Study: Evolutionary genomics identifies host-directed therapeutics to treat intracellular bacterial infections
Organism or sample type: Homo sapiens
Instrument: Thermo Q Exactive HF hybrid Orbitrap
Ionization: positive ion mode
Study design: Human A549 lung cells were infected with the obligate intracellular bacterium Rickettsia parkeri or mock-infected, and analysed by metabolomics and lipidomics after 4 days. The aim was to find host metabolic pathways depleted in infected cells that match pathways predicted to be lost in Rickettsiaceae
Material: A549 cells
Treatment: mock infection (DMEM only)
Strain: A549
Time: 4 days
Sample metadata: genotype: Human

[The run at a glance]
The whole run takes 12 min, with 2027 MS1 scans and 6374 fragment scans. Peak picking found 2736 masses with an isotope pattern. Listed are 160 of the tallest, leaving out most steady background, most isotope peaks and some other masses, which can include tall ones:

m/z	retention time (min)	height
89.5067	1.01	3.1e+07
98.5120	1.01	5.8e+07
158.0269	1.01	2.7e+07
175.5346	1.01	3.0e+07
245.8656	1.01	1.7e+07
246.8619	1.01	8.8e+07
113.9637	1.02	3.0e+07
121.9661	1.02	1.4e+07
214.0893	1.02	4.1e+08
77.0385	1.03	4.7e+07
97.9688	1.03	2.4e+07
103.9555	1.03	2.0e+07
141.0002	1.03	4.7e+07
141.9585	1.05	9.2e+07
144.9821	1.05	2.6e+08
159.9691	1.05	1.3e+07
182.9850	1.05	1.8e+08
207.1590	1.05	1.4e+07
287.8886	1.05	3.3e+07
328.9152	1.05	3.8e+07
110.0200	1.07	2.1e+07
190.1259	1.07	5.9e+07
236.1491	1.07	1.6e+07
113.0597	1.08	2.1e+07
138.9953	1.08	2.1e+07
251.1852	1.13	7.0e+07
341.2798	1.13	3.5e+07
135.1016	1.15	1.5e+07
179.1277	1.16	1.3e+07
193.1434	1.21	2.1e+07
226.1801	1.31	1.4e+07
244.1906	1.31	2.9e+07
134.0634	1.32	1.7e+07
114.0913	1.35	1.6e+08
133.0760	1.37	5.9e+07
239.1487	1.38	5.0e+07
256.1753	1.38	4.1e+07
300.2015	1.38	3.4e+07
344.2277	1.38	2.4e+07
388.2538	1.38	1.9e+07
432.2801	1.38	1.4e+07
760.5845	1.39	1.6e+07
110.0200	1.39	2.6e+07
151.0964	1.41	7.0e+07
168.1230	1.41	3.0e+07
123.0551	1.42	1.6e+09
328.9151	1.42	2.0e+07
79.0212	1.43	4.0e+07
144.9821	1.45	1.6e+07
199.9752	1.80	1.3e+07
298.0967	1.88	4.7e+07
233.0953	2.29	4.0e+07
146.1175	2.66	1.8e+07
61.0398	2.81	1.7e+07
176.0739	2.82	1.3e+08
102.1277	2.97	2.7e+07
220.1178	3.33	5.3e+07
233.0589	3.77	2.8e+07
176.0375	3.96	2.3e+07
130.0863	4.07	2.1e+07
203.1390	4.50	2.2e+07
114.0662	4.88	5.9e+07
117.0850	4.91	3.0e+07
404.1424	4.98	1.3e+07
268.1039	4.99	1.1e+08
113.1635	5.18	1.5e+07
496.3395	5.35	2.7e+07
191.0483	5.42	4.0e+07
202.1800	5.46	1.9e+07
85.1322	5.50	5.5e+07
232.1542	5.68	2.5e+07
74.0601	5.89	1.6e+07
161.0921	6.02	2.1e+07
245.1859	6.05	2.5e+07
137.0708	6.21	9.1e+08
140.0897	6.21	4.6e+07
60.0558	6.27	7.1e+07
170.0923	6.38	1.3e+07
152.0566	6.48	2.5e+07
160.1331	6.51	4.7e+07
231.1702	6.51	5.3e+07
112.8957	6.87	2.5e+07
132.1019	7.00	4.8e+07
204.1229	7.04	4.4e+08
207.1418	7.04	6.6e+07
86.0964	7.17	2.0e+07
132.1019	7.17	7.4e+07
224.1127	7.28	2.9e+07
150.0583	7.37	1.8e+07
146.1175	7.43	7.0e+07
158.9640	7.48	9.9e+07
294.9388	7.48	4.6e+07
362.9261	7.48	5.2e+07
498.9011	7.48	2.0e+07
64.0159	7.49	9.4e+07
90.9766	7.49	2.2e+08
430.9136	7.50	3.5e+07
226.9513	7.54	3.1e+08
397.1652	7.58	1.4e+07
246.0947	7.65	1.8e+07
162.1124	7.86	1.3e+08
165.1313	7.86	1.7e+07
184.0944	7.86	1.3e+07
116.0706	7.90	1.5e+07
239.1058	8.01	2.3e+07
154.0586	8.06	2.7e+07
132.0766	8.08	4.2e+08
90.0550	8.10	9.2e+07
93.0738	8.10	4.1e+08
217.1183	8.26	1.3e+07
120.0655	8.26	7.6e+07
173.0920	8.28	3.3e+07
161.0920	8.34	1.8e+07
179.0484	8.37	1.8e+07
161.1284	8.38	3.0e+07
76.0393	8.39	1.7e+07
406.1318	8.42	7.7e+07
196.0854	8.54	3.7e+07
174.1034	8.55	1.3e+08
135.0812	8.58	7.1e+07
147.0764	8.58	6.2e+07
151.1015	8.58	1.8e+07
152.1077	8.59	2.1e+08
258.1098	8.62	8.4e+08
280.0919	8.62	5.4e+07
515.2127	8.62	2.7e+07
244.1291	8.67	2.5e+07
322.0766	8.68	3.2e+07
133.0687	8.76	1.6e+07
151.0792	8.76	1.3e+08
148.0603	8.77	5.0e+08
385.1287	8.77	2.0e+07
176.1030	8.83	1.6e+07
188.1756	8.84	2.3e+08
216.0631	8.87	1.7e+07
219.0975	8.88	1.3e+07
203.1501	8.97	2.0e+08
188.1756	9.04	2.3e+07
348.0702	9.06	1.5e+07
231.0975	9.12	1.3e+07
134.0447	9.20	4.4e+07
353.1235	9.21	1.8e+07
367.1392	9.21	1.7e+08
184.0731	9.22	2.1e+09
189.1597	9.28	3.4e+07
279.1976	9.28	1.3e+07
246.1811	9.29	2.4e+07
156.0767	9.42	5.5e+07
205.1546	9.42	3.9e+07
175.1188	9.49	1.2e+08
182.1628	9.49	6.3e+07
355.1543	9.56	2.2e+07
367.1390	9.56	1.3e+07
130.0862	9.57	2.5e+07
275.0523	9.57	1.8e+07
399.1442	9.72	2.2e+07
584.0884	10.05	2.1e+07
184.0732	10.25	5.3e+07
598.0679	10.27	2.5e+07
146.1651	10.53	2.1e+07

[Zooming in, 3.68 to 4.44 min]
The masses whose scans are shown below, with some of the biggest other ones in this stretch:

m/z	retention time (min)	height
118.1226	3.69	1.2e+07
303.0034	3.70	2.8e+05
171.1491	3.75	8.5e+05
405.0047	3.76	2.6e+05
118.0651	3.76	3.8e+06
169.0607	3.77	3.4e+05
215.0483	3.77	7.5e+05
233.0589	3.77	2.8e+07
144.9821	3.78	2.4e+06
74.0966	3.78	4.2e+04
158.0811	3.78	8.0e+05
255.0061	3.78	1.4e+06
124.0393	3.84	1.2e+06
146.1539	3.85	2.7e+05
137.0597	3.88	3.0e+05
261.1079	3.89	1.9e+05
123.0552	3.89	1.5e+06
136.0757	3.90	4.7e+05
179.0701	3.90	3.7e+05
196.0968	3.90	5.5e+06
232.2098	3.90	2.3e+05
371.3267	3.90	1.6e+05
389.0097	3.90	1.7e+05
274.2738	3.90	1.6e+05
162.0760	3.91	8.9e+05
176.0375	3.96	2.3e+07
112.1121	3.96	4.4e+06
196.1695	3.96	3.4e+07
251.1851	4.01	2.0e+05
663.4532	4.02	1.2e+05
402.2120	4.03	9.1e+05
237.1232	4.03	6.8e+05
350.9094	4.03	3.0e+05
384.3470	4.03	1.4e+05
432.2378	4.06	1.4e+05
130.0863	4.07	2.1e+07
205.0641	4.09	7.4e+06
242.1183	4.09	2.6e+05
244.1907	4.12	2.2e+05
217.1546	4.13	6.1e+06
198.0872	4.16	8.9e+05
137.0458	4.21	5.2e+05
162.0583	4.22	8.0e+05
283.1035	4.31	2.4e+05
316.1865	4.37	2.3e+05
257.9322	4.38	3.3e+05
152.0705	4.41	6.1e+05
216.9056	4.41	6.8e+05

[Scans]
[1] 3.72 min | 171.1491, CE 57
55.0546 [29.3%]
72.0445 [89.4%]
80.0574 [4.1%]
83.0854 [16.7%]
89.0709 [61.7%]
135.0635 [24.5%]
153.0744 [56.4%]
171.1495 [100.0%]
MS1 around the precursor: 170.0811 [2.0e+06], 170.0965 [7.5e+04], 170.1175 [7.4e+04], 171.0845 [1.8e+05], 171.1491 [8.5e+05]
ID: Likely formula C9H18N2O ([M+H]+, ion C9H19N2O+).
Ranked candidates for C9H18N2O [M+H]+: 3-Cyclohexyl-1,1-dimethylurea, CN(C)C(=O)NC1CCCCC1, p=24% | none of these, p=76%
Peaks: 171.1495 = precursor | 89.0709 = C3H9N2O+ | 83.0854 = C6H11+ | 72.0445 = C3H6NO+ | 55.0546 = C4H7+

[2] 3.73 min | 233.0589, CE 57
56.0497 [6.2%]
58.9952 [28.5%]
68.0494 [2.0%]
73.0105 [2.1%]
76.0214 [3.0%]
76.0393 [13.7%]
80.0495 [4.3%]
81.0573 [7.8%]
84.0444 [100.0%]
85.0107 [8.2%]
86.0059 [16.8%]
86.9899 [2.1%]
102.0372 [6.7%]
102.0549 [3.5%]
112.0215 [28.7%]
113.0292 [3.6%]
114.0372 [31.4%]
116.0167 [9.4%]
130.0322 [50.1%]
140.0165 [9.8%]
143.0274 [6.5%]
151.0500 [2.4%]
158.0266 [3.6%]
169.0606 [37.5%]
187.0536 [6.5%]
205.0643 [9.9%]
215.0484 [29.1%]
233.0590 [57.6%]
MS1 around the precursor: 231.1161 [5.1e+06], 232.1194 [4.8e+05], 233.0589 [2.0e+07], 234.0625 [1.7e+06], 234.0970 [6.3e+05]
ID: Ion formula C8H13N2O4S+; adduct and structure open. Class: Carboxylic acids and derivatives.
Peaks: 233.0590 = precursor | 215.0484 = C8H11N2O3S+ | 205.0643 = C7H13N2O3S+ | 187.0536 = C7H11N2O2S+ | 169.0606 = C7H9N2O3+ | 143.0274 = C5H7N2OS+ | 140.0165 = C6H6NOS+ | 130.0322 = C5H8NOS+ | 116.0167 = C4H6NOS+ | 114.0372 = C5H8NS+ | 112.0215 = C5H6NS+ | 102.0372 = C4H8NS+ | 86.0059 = C3H4NS+ | 85.0107 = C4H5S+ | 84.0444 = C4H6NO+ | 80.0495 = C5H6N+ | 76.0393 = C2H6NO2+ | 58.9952 = C2H3S+ | 56.0497 = C3H6N+

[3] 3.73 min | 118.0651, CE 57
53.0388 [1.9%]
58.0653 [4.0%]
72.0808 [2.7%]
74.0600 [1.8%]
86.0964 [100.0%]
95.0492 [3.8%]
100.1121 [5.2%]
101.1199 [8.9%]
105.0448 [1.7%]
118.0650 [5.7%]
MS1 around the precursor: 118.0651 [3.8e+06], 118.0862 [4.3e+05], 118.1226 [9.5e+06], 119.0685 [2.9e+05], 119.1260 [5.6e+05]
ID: Ion formula C8H8N+; adduct and structure open. A better scan would help confirm this. Some main peaks are unassigned, so the spectrum may be mixed. The spectrum may be mixed.

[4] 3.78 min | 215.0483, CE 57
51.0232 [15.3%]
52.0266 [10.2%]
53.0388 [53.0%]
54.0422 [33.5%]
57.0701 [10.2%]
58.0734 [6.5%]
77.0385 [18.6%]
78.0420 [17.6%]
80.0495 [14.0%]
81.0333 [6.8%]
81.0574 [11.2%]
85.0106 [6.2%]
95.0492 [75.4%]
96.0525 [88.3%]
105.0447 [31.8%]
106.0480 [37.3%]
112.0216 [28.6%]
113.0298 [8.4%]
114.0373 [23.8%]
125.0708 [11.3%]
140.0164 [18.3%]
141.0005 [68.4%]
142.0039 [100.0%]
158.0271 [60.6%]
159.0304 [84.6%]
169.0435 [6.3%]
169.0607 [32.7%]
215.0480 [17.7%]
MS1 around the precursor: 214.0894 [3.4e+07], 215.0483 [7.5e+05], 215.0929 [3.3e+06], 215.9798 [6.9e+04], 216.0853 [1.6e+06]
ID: Comes out with scan 2, whose fragments include this mass, so it may be a piece broken off in the ion source. Going by this scan only: Ion formula C8H11N2O3S+; adduct and structure open. The spectrum may be mixed.
Peaks: 215.0480 = precursor | 169.0607 = C7H9N2O3+ | 169.0435 = C7H9N2OS+ | 158.0271 = C6H8NO2S+ | 141.0005 = C6H5O2S+ | 140.0164 = C6H6NOS+ | 125.0708 = C6H9N2O+ | 114.0373 = C5H8NS+ | 112.0216 = C5H6NS+ | 105.0447 = C6H5N2+ | 95.0492 = C6H7O+ | 85.0106 = C4H5S+ | 81.0333 = C5H5O+ | 80.0495 = C5H6N+ | 77.0385 = C6H5+ | 57.0701 = C4H9+ | 53.0388 = C4H5+ | 51.0232 = C4H3+

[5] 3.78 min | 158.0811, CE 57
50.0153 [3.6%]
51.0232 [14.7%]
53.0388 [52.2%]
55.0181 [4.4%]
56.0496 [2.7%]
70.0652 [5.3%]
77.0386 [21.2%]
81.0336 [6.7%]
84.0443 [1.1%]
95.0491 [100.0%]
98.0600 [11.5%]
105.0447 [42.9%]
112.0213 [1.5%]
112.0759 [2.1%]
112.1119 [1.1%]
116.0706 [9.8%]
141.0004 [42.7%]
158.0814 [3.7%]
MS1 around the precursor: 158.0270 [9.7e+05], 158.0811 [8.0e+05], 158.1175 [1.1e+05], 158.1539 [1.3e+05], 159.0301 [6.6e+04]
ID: Ion formula C7H12NO3+; adduct and structure open.
Peaks: 158.0814 = precursor | 116.0706 = C5H10NO2+ | 98.0600 = C5H8NO+ | 95.0491 = C6H7O+ | 81.0336 = C5H5O+ | 77.0386 = C6H5+ | 70.0652 = C4H8N+ | 55.0181 = C3H3O+ | 53.0388 = C4H5+ | 51.0232 = C4H3+

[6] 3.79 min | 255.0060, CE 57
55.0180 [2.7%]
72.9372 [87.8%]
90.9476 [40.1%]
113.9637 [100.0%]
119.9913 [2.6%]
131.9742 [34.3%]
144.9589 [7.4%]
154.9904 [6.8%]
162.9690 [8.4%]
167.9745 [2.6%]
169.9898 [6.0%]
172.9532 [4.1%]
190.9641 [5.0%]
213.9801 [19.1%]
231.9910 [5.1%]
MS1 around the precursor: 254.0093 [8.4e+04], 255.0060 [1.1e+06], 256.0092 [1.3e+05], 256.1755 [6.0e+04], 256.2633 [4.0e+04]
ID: Likely inorganic or metal-containing ion.

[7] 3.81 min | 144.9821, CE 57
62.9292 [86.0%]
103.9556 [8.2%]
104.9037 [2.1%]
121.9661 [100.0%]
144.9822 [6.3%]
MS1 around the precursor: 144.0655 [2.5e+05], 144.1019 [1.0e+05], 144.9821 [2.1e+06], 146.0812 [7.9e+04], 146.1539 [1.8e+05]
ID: Likely inorganic or metal-containing ion.

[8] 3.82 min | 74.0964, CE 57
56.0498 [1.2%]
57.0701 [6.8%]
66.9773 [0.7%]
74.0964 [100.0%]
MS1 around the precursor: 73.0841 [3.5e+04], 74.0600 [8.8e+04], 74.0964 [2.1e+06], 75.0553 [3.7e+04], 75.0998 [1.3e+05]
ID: Ion formula C4H12N+; adduct and structure open. Class: Organonitrogen compounds. Possibly formed in the source.
Peaks: 74.0964 = precursor | 57.0701 = C4H9+

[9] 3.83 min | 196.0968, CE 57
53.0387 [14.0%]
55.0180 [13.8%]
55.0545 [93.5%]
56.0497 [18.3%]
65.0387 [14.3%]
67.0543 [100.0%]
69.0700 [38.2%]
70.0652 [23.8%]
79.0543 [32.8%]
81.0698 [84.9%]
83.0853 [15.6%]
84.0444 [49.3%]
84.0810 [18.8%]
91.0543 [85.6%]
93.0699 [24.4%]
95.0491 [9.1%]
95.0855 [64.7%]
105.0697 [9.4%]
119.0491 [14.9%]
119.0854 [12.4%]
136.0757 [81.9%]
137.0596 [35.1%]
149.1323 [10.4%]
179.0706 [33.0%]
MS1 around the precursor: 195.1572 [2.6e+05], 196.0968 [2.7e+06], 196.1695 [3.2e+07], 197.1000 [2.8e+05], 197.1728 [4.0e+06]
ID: Likely formula C10H13NO3 ([M+H]+, ion C10H14NO3+).
Peaks: 179.0706 = C10H11O3+ | 137.0596 = C8H9O2+ | 136.0757 = C8H10NO+ | 119.0854 = C9H11+ | 119.0491 = C8H7O+ | 105.0697 = C8H9+ | 95.0855 = C7H11+ | 95.0491 = C6H7O+ | 93.0699 = C7H9+ | 91.0543 = C7H7+ | 84.0810 = C5H10N+ | 84.0444 = C4H6NO+ | 83.0853 = C6H11+ | 81.0698 = C6H9+ | 79.0543 = C6H7+ | 70.0652 = C4H8N+ | 69.0700 = C5H9+ | 67.0543 = C5H7+ | 65.0387 = C5H5+ | 56.0497 = C3H6N+ | 55.0545 = C4H7+ | 55.0180 = C3H3O+ | 53.0387 = C4H5+

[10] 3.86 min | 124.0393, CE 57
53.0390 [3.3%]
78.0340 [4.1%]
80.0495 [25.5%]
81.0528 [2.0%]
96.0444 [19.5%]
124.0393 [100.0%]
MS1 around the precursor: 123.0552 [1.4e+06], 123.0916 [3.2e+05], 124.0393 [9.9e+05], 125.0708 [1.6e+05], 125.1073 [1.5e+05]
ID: Ion formula C6H6NO2+; adduct and structure open. Class: Pyridines and derivatives.
Peaks: 124.0393 = precursor | 96.0444 = C5H6NO+ | 80.0495 = C5H6N+ | 78.0340 = C5H4N+ | 53.0390 = C4H5+

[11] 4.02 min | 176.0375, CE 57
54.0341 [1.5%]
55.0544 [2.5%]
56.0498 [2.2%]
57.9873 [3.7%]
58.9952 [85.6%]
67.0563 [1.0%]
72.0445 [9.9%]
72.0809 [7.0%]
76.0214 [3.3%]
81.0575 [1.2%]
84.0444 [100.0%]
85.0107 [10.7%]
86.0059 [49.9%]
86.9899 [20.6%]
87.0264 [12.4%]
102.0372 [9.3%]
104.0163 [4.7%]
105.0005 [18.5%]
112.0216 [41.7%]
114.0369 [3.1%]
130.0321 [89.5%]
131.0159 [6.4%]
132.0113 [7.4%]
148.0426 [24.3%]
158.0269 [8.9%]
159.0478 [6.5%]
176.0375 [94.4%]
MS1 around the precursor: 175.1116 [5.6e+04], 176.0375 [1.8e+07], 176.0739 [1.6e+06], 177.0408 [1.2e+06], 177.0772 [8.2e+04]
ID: Ion formula C6H10NO3S+; adduct and structure open. Class: Carboxylic acids and derivatives.
Ranked candidates for C6H9NO3S [M+H]+: 2-acetyl-1,3-thiazolidine-4-carboxylic acid, CC(=O)C1NC(C(=O)O)CS1, p=27% | O=CCC1NC(C(=O)O)CS1 (in silico), p=3% | none of these, p=70%
Peaks: 176.0375 = precursor | 158.0269 = C6H8NO2S+ | 148.0426 = C5H10NO2S+ | 132.0113 = C4H6NO2S+ | 131.0159 = C5H7O2S+ | 130.0321 = C5H8NOS+ | 112.0216 = C5H6NS+ | 105.0005 = C3H5O2S+ | 104.0163 = C3H6NOS+ | 102.0372 = C4H8NS+ | 87.0264 = C4H7S+ | 86.9899 = C3H3OS+ | 86.0059 = C3H4NS+ | 85.0107 = C4H5S+ | 84.0444 = C4H6NO+ | 72.0809 = C4H10N+ | 72.0445 = C3H6NO+ | 58.9952 = C2H3S+

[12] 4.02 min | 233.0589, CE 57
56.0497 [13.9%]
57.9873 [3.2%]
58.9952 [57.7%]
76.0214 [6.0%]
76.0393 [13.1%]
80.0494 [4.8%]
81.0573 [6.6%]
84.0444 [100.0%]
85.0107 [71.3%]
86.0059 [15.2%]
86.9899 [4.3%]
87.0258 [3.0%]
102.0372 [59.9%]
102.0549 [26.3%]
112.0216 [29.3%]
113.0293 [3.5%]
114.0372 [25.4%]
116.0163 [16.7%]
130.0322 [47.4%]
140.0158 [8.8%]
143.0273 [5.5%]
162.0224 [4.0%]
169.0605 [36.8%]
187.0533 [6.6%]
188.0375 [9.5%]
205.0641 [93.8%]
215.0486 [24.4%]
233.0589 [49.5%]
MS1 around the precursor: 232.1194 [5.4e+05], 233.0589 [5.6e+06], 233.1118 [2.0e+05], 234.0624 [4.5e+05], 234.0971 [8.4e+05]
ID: Ion formula C8H13N2O4S+; adduct and structure open. Class: Carboxylic acids and derivatives.
Peaks: 233.0589 = precursor | 215.0486 = C8H11N2O3S+ | 205.0641 = C7H13N2O3S+ | 188.0375 = C7H10NO3S+ | 187.0533 = C7H11N2O2S+ | 169.0605 = C7H9N2O3+ | 143.0273 = C5H7N2OS+ | 140.0158 = C6H6NOS+ | 130.0322 = C5H8NOS+ | 116.0163 = C4H6NOS+ | 114.0372 = C5H8NS+ | 112.0216 = C5H6NS+ | 102.0549 = C4H8NO2+ | 102.0372 = C4H8NS+ | 86.9899 = C3H3OS+ | 86.0059 = C3H4NS+ | 85.0107 = C4H5S+ | 84.0444 = C4H6NO+ | 80.0494 = C5H6N+ | 76.0393 = C2H6NO2+ | 76.0214 = C2H6NS+ | 58.9952 = C2H3S+ | 56.0497 = C3H6N+

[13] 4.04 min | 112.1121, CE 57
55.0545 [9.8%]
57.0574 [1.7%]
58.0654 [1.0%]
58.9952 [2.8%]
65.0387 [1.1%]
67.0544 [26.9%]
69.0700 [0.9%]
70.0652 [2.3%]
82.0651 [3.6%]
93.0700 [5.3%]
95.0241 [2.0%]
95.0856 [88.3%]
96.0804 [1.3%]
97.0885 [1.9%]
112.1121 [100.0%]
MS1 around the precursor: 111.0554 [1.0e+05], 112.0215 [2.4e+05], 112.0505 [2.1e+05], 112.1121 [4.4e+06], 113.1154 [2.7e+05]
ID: Ion formula C7H14N+; adduct and structure open.
Peaks: 112.1121 = precursor | 95.0856 = C7H11+ | 82.0651 = C5H8N+ | 67.0544 = C5H7+ | 55.0545 = C4H7+

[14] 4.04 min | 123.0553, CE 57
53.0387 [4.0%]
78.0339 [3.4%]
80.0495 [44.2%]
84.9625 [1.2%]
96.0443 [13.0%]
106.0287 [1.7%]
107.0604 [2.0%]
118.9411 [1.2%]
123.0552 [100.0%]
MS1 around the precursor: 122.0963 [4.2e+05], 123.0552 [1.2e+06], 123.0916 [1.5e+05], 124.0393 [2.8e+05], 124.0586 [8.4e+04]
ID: Level 2: Nicotinamide | C6H6N2O | [M+H]+ | NC(=O)c1cccnc1. Belongs to Pyridines and derivatives.
Peaks: 123.0552 = precursor | 106.0287 = C6H4NO+ | 96.0443 = C5H6NO+ | 80.0495 = C5H6N+ | 78.0339 = C5H4N+ | 53.0387 = C4H5+

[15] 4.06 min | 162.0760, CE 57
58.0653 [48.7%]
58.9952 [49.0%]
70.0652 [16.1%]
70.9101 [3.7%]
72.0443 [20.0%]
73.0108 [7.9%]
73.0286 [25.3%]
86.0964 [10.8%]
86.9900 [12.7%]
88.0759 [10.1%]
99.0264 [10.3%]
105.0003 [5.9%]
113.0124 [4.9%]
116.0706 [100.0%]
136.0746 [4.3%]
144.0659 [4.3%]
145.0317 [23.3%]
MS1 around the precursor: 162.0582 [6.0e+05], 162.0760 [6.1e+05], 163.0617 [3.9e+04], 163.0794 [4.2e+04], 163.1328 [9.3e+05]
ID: Likely formula C6H11NO4 ([M+H]+, ion C6H12NO4+). Class: Carboxylic acids and derivatives.
Peaks: 144.0659 = C6H10NO3+ | 116.0706 = C5H10NO2+ | 88.0759 = C4H10NO+ | 73.0286 = C3H5O2+ | 72.0443 = C3H6NO+ | 70.0652 = C4H8N+ | 58.0653 = C3H8N+

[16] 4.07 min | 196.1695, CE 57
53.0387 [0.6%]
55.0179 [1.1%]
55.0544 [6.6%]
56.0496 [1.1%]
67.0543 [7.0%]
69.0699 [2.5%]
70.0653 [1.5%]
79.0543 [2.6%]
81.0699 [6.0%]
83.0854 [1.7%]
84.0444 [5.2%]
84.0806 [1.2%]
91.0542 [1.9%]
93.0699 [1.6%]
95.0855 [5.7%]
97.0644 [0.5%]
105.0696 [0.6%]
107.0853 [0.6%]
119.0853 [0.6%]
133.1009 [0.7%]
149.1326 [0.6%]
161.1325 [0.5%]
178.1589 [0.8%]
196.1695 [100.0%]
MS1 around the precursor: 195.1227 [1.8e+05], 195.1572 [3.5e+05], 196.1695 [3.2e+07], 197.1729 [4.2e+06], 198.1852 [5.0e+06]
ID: Likely formula C12H21NO ([M+H]+, ion C12H22NO+).
Ranked candidates for C12H21NO [M+H]+: 5-[(E)-oct-1-enyl]pyrrolidin-2-one, CCCCCCC=CC1CCC(=O)N1, p=16% | none of these, p=84%
Peaks: 196.1695 = precursor | 178.1589 = C12H20N+ | 161.1325 = C12H17+ | 149.1326 = C11H17+ | 133.1009 = C10H13+ | 119.0853 = C9H11+ | 107.0853 = C8H11+ | 105.0696 = C8H9+ | 97.0644 = C6H9O+ | 95.0855 = C7H11+ | 93.0699 = C7H9+ | 91.0542 = C7H7+ | 84.0806 = C5H10N+ | 84.0444 = C4H6NO+ | 83.0854 = C6H11+ | 81.0699 = C6H9+ | 79.0543 = C6H7+ | 70.0653 = C4H8N+ | 69.0699 = C5H9+ | 67.0543 = C5H7+ | 56.0496 = C3H6N+ | 55.0544 = C4H7+ | 55.0179 = C3H3O+ | 53.0387 = C4H5+

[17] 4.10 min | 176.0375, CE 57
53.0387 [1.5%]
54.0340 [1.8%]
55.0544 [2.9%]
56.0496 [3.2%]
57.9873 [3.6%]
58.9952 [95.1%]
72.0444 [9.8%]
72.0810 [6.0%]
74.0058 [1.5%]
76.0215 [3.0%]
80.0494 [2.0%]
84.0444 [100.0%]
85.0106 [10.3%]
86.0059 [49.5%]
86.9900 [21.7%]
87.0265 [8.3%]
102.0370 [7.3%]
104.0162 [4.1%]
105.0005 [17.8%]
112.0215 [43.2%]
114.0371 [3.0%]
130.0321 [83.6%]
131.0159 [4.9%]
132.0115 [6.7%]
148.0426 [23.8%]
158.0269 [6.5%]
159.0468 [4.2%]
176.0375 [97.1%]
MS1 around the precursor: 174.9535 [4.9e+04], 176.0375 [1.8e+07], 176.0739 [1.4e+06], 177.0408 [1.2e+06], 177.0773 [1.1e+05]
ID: Ion formula C6H10NO3S+; adduct and structure open. Class: Carboxylic acids and derivatives.
Ranked candidates for C6H9NO3S [M+H]+: 2-acetyl-1,3-thiazolidine-4-carboxylic acid, CC(=O)C1NC(C(=O)O)CS1, p=27% | O=CCC1NC(C(=O)O)CS1 (in silico), p=3% | none of these, p=70%
Peaks: 176.0375 = precursor | 158.0269 = C6H8NO2S+ | 148.0426 = C5H10NO2S+ | 132.0115 = C4H6NO2S+ | 131.0159 = C5H7O2S+ | 130.0321 = C5H8NOS+ | 112.0215 = C5H6NS+ | 105.0005 = C3H5O2S+ | 104.0162 = C3H6NOS+ | 102.0370 = C4H8NS+ | 87.0265 = C4H7S+ | 86.9900 = C3H3OS+ | 86.0059 = C3H4NS+ | 85.0106 = C4H5S+ | 84.0444 = C4H6NO+ | 72.0810 = C4H10N+ | 72.0444 = C3H6NO+ | 58.9952 = C2H3S+

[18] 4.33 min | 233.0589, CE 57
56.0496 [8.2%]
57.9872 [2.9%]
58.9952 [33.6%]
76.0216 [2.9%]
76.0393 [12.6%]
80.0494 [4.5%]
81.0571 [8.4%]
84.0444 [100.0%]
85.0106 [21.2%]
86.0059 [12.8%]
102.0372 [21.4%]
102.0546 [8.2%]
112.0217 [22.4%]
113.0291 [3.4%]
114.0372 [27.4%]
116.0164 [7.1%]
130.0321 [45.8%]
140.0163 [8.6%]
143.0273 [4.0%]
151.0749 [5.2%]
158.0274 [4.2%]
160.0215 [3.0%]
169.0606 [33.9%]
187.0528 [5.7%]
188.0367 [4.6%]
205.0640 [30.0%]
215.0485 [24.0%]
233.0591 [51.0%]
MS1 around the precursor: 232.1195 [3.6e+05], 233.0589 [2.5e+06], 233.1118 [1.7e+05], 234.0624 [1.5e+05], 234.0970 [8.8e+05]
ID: Ion formula C8H13N2O4S+; adduct and structure open. Class: Carboxylic acids and derivatives.
Peaks: 233.0591 = precursor | 215.0485 = C8H11N2O3S+ | 205.0640 = C7H13N2O3S+ | 188.0367 = C7H10NO3S+ | 187.0528 = C7H11N2O2S+ | 169.0606 = C7H9N2O3+ | 158.0274 = C6H8NO2S+ | 140.0163 = C6H6NOS+ | 130.0321 = C5H8NOS+ | 116.0164 = C4H6NOS+ | 114.0372 = C5H8NS+ | 112.0217 = C5H6NS+ | 102.0546 = C4H8NO2+ | 102.0372 = C4H8NS+ | 86.0059 = C3H4NS+ | 85.0106 = C4H5S+ | 84.0444 = C4H6NO+ | 80.0494 = C5H6N+ | 76.0393 = C2H6NO2+ | 58.9952 = C2H3S+ | 56.0496 = C3H6N+

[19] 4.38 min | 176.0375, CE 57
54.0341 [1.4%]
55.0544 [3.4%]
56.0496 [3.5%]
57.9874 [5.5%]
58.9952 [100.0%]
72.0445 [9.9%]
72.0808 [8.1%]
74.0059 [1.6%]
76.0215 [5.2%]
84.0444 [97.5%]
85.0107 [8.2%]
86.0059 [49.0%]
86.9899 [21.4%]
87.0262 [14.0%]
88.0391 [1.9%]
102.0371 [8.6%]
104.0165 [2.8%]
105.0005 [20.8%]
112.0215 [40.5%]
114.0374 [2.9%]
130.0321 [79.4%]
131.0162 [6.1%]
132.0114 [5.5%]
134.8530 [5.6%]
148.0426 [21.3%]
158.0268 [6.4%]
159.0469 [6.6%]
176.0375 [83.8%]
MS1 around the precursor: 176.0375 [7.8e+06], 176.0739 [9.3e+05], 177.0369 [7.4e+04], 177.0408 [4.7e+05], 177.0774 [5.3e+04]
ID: Ion formula C6H10NO3S+; adduct and structure open. Class: Carboxylic acids and derivatives.
Ranked candidates for C6H9NO3S [M+H]+: 2-acetyl-1,3-thiazolidine-4-carboxylic acid, CC(=O)C1NC(C(=O)O)CS1, p=27% | O=CCC1NC(C(=O)O)CS1 (in silico), p=3% | none of these, p=70%
Peaks: 176.0375 = precursor | 158.0268 = C6H8NO2S+ | 148.0426 = C5H10NO2S+ | 132.0114 = C4H6NO2S+ | 131.0162 = C5H7O2S+ | 130.0321 = C5H8NOS+ | 112.0215 = C5H6NS+ | 105.0005 = C3H5O2S+ | 102.0371 = C4H8NS+ | 87.0262 = C4H7S+ | 86.9899 = C3H3OS+ | 86.0059 = C3H4NS+ | 85.0107 = C4H5S+ | 84.0444 = C4H6NO+ | 76.0215 = C2H6NS+ | 72.0808 = C4H10N+ | 72.0445 = C3H6NO+ | 58.9952 = C2H3S+

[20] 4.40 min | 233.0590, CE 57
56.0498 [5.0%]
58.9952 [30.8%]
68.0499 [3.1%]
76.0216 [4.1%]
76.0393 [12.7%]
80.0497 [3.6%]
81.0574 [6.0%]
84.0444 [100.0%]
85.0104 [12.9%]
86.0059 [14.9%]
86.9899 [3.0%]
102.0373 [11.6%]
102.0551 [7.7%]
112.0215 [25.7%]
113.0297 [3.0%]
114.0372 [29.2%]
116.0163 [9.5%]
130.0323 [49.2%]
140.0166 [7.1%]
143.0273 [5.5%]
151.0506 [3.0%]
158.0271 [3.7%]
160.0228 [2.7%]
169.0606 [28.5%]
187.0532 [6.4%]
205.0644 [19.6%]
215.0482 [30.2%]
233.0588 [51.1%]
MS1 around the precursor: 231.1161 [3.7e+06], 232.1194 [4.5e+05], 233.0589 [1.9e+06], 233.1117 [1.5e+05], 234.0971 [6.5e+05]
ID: Ion formula C8H13N2O4S+; adduct and structure open. Class: Carboxylic acids and derivatives.
Peaks: 233.0588 = precursor | 215.0482 = C8H11N2O3S+ | 205.0644 = C7H13N2O3S+ | 187.0532 = C7H11N2O2S+ | 169.0606 = C7H9N2O3+ | 143.0273 = C5H7N2OS+ | 140.0166 = C6H6NOS+ | 130.0323 = C5H8NOS+ | 116.0163 = C4H6NOS+ | 114.0372 = C5H8NS+ | 112.0215 = C5H6NS+ | 102.0551 = C4H8NO2+ | 102.0373 = C4H8NS+ | 86.0059 = C3H4NS+ | 85.0104 = C4H5S+ | 84.0444 = C4H6NO+ | 76.0393 = C2H6NO2+ | 76.0216 = C2H6NS+ | 58.9952 = C2H3S+ | 56.0498 = C3H6N+

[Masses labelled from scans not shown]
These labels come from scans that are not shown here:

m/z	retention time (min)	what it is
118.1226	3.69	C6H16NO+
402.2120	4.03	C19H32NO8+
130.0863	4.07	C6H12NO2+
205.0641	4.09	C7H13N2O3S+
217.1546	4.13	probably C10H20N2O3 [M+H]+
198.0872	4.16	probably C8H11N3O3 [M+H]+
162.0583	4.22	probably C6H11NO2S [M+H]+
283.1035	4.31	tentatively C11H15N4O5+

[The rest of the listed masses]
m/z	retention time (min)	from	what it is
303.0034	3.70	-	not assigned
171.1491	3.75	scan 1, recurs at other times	probably C9H18N2O [M+H]+ (perhaps background, or a peak's tail)
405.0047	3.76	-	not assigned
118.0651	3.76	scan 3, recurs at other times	probably C8H8N+ (the spectrum may be mixed) (perhaps background, or a peak's tail)
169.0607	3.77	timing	probably an in-source fragment of the molecule that gives 233.0589 (C8H13N2O4S+)
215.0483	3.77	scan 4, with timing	C8H11N2O3S+, probably an in-source fragment of the molecule that gives 233.0589 (C8H13N2O4S+)
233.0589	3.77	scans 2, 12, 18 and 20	C8H13N2O4S+
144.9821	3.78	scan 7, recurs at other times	probably an inorganic or metal-containing ion (perhaps background, or a peak's tail)
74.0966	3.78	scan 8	C4H12N+
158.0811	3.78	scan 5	C7H12NO3+
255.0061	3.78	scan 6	probably an inorganic or metal-containing ion
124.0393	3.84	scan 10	C6H6NO2+
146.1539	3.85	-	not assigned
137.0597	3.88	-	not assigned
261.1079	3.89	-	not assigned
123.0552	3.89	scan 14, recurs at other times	putatively Nicotinamide, C6H6N2O [M+H]+ (perhaps background, or a peak's tail)
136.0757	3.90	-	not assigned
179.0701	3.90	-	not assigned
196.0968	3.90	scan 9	probably C10H13NO3 [M+H]+
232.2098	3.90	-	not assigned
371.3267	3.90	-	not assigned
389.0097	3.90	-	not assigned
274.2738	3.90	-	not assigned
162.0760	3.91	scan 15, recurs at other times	probably C6H11NO4 [M+H]+ (perhaps background, or a peak's tail)
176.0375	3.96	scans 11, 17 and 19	C6H10NO3S+
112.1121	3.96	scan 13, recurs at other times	C7H14N+ (perhaps background, or a peak's tail)
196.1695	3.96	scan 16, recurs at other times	probably C12H21NO [M+H]+ (perhaps background, or a peak's tail)
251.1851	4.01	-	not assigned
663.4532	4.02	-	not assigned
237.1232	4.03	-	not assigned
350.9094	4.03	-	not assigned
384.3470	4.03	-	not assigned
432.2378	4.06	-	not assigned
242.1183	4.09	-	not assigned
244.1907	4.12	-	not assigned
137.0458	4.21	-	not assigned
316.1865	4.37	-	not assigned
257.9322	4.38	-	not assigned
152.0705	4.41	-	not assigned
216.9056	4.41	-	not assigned